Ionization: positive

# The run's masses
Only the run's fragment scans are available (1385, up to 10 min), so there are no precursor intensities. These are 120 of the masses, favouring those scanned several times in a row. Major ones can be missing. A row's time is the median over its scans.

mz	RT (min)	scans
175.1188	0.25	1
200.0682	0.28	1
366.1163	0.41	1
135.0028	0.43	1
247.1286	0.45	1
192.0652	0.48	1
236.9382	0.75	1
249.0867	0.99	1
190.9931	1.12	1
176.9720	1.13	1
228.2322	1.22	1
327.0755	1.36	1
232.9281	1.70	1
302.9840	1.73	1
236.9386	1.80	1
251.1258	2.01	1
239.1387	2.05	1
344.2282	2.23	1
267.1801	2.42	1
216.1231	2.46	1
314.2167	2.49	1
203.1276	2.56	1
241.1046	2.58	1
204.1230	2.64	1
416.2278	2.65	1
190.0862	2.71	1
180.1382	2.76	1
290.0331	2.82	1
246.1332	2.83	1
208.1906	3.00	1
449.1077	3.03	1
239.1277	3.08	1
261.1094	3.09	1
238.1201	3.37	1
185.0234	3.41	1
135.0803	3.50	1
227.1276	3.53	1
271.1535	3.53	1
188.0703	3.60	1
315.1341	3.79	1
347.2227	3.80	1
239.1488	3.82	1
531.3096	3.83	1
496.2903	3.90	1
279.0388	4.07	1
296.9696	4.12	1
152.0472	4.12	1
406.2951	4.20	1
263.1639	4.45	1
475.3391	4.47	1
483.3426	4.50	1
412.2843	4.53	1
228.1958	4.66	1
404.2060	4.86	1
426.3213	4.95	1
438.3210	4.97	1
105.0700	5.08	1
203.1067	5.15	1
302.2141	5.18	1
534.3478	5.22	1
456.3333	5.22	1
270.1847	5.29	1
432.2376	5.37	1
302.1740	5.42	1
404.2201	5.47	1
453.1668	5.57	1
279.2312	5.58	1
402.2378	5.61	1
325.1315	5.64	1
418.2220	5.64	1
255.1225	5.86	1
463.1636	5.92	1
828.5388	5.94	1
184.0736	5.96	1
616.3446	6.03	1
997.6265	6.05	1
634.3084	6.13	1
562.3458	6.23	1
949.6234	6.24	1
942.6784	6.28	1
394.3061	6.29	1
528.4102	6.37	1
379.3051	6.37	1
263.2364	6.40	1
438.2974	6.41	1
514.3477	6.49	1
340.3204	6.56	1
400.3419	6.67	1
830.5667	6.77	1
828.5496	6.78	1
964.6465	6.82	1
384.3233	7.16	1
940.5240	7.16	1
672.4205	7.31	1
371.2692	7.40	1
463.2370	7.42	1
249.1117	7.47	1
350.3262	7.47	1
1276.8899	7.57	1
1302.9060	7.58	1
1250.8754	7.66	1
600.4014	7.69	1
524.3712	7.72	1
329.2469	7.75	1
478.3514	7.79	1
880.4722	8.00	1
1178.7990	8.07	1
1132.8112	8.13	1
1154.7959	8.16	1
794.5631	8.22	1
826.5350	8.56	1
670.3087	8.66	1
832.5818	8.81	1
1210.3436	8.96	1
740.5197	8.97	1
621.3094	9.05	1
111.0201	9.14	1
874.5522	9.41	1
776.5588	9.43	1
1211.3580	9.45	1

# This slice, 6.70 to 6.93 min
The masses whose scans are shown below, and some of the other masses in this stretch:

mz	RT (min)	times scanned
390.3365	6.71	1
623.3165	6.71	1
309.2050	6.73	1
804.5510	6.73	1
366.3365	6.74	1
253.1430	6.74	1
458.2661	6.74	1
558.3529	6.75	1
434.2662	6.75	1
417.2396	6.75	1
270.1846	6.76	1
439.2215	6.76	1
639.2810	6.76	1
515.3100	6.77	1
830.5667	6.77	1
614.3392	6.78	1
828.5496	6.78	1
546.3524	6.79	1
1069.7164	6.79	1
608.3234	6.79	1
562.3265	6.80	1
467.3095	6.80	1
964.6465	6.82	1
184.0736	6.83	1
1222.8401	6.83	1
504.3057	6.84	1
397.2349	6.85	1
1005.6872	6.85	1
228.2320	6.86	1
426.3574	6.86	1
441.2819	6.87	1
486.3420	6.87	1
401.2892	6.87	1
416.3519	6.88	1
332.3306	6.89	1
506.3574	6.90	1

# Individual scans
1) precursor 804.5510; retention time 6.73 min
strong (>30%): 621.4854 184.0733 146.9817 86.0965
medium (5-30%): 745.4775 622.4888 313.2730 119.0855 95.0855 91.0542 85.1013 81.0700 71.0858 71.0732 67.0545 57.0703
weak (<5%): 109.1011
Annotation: Likely formula C44H80NO8P ([M+Na]+, ion C44H80NNaO8P+). Class: Glycerophospholipids.
Annotated peaks: m/z 745.4775 C41H71NaO8P+ (loss of C3H9N); m/z 313.2730 C19H37O3+; m/z 146.9817 C2H5NaO4P+; m/z 119.0855 C9H11+; m/z 109.1011 C8H13+; m/z 95.0855 C7H11+; m/z 91.0542 C7H7+; m/z 86.0965 C5H12N+; m/z 85.1013 C6H13+; m/z 81.0700 C6H9+; m/z 71.0858 C5H11+; m/z 67.0545 C5H7+; m/z 57.0703 C4H9+

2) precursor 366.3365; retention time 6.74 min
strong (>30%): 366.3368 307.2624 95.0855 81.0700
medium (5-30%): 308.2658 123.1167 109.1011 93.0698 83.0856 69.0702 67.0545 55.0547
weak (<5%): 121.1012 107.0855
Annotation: A weak lead: FA 18:2 ester of choline, C23H44NO2, [M]+.
Annotated peaks: m/z 366.3368 C23H44NO2+ (precursor); m/z 307.2624 C20H35O2+ (loss of C3H9N); m/z 123.1167 C9H15+; m/z 121.1012 C9H13+; m/z 109.1011 C8H13+; m/z 107.0855 C8H11+; m/z 95.0855 C7H11+; m/z 93.0698 C7H9+; m/z 83.0856 C6H11+; m/z 81.0700 C6H9+; m/z 69.0702 C5H9+; m/z 67.0545 C5H7+; m/z 55.0547 C4H7+

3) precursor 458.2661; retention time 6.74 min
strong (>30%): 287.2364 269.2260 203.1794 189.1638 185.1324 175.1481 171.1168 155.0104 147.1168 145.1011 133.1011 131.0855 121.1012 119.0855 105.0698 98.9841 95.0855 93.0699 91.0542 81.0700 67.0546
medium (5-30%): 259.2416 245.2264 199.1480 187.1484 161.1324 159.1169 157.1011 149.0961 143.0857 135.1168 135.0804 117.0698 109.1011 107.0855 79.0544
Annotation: Formula candidates: C23H41NO6P+ 0.78. Top candidate: [M+H]+ of C23H40NO6P. If C23H41NO6P+: fragments: 287.2364 C20H31O+, 269.2260 C20H29+, 259.2416 C19H31+, 245.2264 C18H29+, 203.1794 C15H23+, 199.1480 C15H19+, 189.1638 C14H21+, 187.1484 C14H19+, 185.1324 C14H17+, 175.1481 C13H19+, 171.1168 C13H15+, 161.1324 C12H17+, 159.1169 C12H15+, 157.1011 C12H13+, 155.0104 C3H8O5P+, 149.0961 C10H13O+, 147.1168 C11H15+, 145.1011 C11H13+, 143.0857 C11H11+, 135.1168 C10H15+, 135.0804 C9H11O+, 133.1011 C10H13+, 131.0855 C10H11+, 121.1012 C9H13+, 119.0855 C9H11+, 117.0698 C9H9+, 109.1011 C8H13+, 107.0855 C8H11+, 105.0698 C8H9+, 98.9841 H4O4P+, 95.0855 C7H11+, 93.0699 C7H9+, 91.0542 C7H7+, 81.0700 C6H9+, 79.0544 C6H7+, 67.0546 C5H7+.

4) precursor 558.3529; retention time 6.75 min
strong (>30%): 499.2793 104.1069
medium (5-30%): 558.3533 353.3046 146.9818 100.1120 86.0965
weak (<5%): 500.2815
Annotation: A weak lead: LPC 19:1, C27H54NO7P, [M+Na]+.
Annotated peaks: m/z 558.3533 C27H54NNaO7P+ (precursor); m/z 499.2793 C24H45NaO7P+ (loss of C3H9N); m/z 353.3046 C22H41O3+; m/z 146.9818 C2H5NaO4P+; m/z 104.1069 C5H14NO+; m/z 100.1120 C6H14N+; m/z 86.0965 C5H12N+

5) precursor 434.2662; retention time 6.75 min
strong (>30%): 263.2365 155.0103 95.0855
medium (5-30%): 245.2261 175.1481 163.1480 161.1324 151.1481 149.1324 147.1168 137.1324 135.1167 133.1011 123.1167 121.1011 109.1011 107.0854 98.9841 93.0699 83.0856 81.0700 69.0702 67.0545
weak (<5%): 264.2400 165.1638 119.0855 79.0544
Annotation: Tentative composition C21H41NO6P+.
Possible structures for C21H37O6P [M+NH4]+ (probability): CPA(18:2(9Z,12Z)/0:0), CCCCCC=CCC=CCCCCCCCC(=O)OCC1COP(=O)(O)O1 44%; not listed 56%
Annotated peaks: m/z 263.2365 C18H31O+; m/z 245.2261 C18H29+; m/z 175.1481 C13H19+; m/z 165.1638 C12H21+; m/z 163.1480 C12H19+; m/z 161.1324 C12H17+; m/z 155.0103 C3H8O5P+; m/z 151.1481 C11H19+; m/z 149.1324 C11H17+; m/z 147.1168 C11H15+; m/z 137.1324 C10H17+; m/z 135.1167 C10H15+; m/z 133.1011 C10H13+; m/z 123.1167 C9H15+; m/z 121.1011 C9H13+; m/z 119.0855 C9H11+; m/z 109.1011 C8H13+; m/z 107.0854 C8H11+; m/z 98.9841 H4O4P+; m/z 95.0855 C7H11+; m/z 93.0699 C7H9+; m/z 83.0856 C6H11+; m/z 81.0700 C6H9+; m/z 79.0544 C6H7+; m/z 69.0702 C5H9+; m/z 67.0545 C5H7+

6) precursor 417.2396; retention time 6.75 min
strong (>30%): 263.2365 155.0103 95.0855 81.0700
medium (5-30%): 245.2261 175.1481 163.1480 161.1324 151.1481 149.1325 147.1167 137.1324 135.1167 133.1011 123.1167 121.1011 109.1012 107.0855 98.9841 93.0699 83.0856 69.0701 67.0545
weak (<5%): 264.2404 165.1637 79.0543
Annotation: Tentative composition C21H38O6P+.
Possible structures for C21H37O6P [M+H]+ (probability): CPA(18:2(9Z,12Z)/0:0), CCCCCC=CCC=CCCCCCCCC(=O)OCC1COP(=O)(O)O1 43%; not listed 57%
Annotated peaks: m/z 263.2365 C18H31O+; m/z 245.2261 C18H29+; m/z 175.1481 C13H19+; m/z 165.1637 C12H21+; m/z 163.1480 C12H19+; m/z 161.1324 C12H17+; m/z 155.0103 C3H8O5P+; m/z 151.1481 C11H19+; m/z 149.1325 C11H17+; m/z 147.1167 C11H15+; m/z 137.1324 C10H17+; m/z 135.1167 C10H15+; m/z 133.1011 C10H13+; m/z 123.1167 C9H15+; m/z 121.1011 C9H13+; m/z 109.1012 C8H13+; m/z 107.0855 C8H11+; m/z 98.9841 H4O4P+; m/z 95.0855 C7H11+; m/z 93.0699 C7H9+; m/z 83.0856 C6H11+; m/z 81.0700 C6H9+; m/z 79.0543 C6H7+; m/z 69.0701 C5H9+; m/z 67.0545 C5H7+

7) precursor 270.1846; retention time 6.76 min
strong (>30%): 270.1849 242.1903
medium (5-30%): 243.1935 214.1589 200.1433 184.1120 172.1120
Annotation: Likely formula C18H23NO ([M+H]+, ion C18H24NO+).
Annotated peaks: m/z 270.1849 C18H24NO+ (precursor); m/z 242.1903 C17H24N+ (loss of CO); m/z 214.1589 C15H20N+ (loss of C3H4O); m/z 200.1433 C14H18N+ (loss of C4H6O); m/z 184.1120 C13H14N+ (loss of C5H10O); m/z 172.1120 C12H14N+ (loss of C6H10O)

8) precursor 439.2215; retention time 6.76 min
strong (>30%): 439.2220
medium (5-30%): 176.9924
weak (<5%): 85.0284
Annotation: Tentative composition C21H37NaO6P+. A better scan would help confirm this.
Possible structures for C21H37O6P [M+Na]+ (probability): CPA(18:2(9Z,12Z)/0:0), CCCCCC=CCC=CCCCCCCCC(=O)OCC1COP(=O)(O)O1 21%; CC=CCC=CCC=CCCCCCCCCC1OCC(COP(=O)(O)O)O1 4%; not listed 75%
Annotated peaks: m/z 439.2220 C21H37NaO6P+ (precursor); m/z 176.9924 C3H7NaO5P+; m/z 85.0284 C4H5O2+

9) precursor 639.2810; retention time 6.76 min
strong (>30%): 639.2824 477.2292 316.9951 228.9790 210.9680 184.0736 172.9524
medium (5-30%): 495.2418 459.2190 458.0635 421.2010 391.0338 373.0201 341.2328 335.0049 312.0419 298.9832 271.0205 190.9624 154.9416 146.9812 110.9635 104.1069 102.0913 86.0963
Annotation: Mass differences fit C6H10O5 to 477.2292. By mass alone: 104.1069 C5H14NO+, 102.0913 C5H12NO+, 86.0963 C5H12N+. Commonly read as 104.1069 (choline), though other structures fit.

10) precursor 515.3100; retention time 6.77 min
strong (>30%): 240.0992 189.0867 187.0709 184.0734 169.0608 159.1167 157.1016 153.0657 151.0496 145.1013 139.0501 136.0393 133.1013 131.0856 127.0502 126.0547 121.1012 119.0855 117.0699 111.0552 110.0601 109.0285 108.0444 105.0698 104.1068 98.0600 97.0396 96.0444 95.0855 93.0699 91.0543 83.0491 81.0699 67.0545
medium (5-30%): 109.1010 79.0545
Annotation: By mass alone: 169.0608 C7H9N2O3+, 159.1167 C12H15+, 157.1016 C12H13+, 153.0657 C7H9N2O2+, 145.1013 C11H13+, 139.0501 C6H7N2O2+, 133.1013 C10H13+, 131.0856 C10H11+, 127.0502 C5H7N2O2+, 121.1012 C9H13+, 119.0855 C9H11+, 117.0699 C9H9+, 111.0552 C5H7N2O+, 110.0601 C6H8NO+, 109.1010 C8H13+, 109.0285 C6H5O2+, 108.0444 C6H6NO+, 105.0698 C8H9+, 104.1068 C5H14NO+, 98.0600 C5H8NO+, 97.0396 C4H5N2O+, 96.0444 C5H6NO+, 95.0855 C7H11+, 93.0699 C7H9+, 91.0543 C7H7+, 83.0491 C5H7O+, 81.0699 C6H9+, 79.0545 C6H7+, 67.0545 C5H7+. Commonly read as 104.1068 (choline), 91.0543 (benzyl or tropylium), though other structures fit. Formula candidates: C29H43N2O6+ 0.18.

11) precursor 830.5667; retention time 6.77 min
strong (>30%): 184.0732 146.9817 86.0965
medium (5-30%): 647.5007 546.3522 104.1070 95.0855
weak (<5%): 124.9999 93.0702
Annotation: Likely formula C46H82NO8P ([M+Na]+, ion C46H82NNaO8P+). Class: Glycerophospholipids.
Annotated peaks: m/z 546.3522 C26H54NNaO7P+; m/z 146.9817 C2H5NaO4P+; m/z 104.1070 C5H14NO+; m/z 95.0855 C7H11+; m/z 93.0702 C7H9+; m/z 86.0965 C5H12N+

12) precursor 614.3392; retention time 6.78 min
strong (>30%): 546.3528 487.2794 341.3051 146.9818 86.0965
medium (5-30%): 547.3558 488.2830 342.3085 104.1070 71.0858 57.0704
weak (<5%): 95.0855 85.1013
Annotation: By mass alone: 104.1070 C5H14NO+, 86.0965 C5H12N+, 71.0858 C5H11+, 57.0704 C4H9+.

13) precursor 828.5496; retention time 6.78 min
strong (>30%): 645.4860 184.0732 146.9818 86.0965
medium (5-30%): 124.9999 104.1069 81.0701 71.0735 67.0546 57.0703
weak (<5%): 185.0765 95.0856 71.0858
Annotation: Tentative composition C46H80NNaO8P+. Class: Glycerophospholipids.
Annotated peaks: m/z 146.9818 C2H5NaO4P+; m/z 104.1069 C5H14NO+; m/z 95.0856 C7H11+; m/z 86.0965 C5H12N+; m/z 81.0701 C6H9+; m/z 71.0858 C5H11+; m/z 67.0546 C5H7+; m/z 57.0703 C4H9+

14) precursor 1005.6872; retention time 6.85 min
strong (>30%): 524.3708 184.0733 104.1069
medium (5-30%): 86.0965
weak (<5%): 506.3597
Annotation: By mass alone: 104.1069 C5H14NO+, 86.0965 C5H12N+. Commonly read as 104.1069 (choline), though other structures fit.

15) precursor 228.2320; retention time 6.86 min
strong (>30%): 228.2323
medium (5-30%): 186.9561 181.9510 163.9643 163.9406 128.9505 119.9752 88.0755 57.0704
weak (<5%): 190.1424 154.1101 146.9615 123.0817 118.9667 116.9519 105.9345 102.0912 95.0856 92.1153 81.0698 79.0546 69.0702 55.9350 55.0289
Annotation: The ion is C14H30NO+.

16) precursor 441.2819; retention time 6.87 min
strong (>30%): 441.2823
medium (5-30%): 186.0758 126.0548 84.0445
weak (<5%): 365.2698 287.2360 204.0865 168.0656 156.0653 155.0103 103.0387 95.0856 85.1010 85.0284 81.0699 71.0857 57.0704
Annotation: The ion is C22H42NaO7+. This ion alone may not settle the call.

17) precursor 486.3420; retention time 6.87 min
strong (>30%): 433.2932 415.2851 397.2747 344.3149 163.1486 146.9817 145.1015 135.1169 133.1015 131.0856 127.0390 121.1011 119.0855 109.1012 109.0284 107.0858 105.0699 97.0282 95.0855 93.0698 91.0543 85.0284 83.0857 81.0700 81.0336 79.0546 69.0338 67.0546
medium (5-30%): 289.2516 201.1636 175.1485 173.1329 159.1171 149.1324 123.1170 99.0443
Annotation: Tentative composition C26H48NO7+.
Annotated peaks: m/z 433.2932 C26H41O5+ (loss of 2 H2O + NH3); m/z 415.2851 C26H39O4+; m/z 397.2747 C26H37O3+; m/z 344.3149 C20H42NO3+; m/z 289.2516 C20H33O+; m/z 201.1636 C15H21+; m/z 175.1485 C13H19+; m/z 173.1329 C13H17+; m/z 163.1486 C12H19+; m/z 159.1171 C12H15+; m/z 149.1324 C11H17+; m/z 145.1015 C11H13+; m/z 135.1169 C10H15+; m/z 133.1015 C10H13+; m/z 131.0856 C10H11+; m/z 127.0390 C6H7O3+; m/z 123.1170 C9H15+; m/z 121.1011 C9H13+; m/z 119.0855 C9H11+; m/z 109.1012 C8H13+; m/z 109.0284 C6H5O2+; m/z 107.0858 C8H11+; m/z 105.0699 C8H9+; m/z 99.0443 C5H7O2+; m/z 97.0282 C5H5O2+; m/z 95.0855 C7H11+; m/z 93.0698 C7H9+; m/z 91.0543 C7H7+; m/z 85.0284 C4H5O2+; m/z 83.0857 C6H11+; m/z 81.0700 C6H9+; m/z 81.0336 C5H5O+; m/z 79.0546 C6H7+; m/z 69.0338 C4H5O+; m/z 67.0546 C5H7+

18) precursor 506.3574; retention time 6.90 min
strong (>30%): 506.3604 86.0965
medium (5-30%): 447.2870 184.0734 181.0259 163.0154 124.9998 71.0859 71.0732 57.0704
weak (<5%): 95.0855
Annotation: The ion is C26H53NO6P+. Class: Glycerophospholipids.
Annotated peaks: m/z 506.3604 C26H53NO6P+ (precursor); m/z 447.2870 C23H44O6P+ (loss of C3H9N); m/z 184.0734 C5H15NO4P+; m/z 181.0259 C5H10O5P+; m/z 163.0154 C5H8O4P+; m/z 124.9998 C2H6O4P+; m/z 95.0855 C7H11+; m/z 86.0965 C5H12N+; m/z 71.0859 C5H11+; m/z 57.0704 C4H9+

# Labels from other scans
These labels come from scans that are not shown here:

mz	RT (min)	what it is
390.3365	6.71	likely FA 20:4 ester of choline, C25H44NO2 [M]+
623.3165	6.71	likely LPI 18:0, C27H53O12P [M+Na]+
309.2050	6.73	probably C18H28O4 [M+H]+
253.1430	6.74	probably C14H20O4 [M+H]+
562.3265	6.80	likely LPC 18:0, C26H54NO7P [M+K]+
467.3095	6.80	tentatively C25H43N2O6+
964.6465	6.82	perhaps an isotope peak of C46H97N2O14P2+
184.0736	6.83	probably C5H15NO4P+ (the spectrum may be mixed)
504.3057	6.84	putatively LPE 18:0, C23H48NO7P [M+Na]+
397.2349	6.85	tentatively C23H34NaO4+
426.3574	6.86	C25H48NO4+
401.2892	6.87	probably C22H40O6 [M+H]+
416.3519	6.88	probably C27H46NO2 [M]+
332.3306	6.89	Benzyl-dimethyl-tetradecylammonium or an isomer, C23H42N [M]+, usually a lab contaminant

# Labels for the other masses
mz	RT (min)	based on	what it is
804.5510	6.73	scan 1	probably C44H80NO8P [M+Na]+
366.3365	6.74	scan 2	tentatively FA 18:2 ester of choline, C23H44NO2 [M]+
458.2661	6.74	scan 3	no label
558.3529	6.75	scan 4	tentatively LPC 19:1, C27H54NO7P [M+Na]+
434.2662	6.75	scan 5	tentatively C21H41NO6P+
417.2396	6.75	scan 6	tentatively C21H38O6P+
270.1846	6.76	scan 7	probably C18H23NO [M+H]+
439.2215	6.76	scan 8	tentatively C21H37NaO6P+
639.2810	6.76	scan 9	no label
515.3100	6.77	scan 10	no label
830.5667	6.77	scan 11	probably C46H82NO8P [M+Na]+
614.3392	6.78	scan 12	no label
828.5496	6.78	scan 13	tentatively C46H80NNaO8P+
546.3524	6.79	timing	probably [M+Na]+ of the molecule that gives 562.3265 (likely LPC 18:0)
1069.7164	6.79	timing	probably [2M+Na]+ of the molecule that gives 562.3265 (likely LPC 18:0)
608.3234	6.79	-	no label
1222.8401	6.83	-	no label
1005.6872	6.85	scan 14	no label
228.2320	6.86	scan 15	probably C14H30NO+
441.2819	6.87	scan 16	probably C22H42NaO7+
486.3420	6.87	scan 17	tentatively C26H48NO7+
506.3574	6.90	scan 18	C26H53NO6P+

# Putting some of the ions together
- At 6.80 min, 3 masses probably come from one molecule, likely LPC 18:0 (C26H54NO7P): 562.3265 [M+K]+, 546.3524 [M+Na]+ and 1069.7164 [2M+Na]+.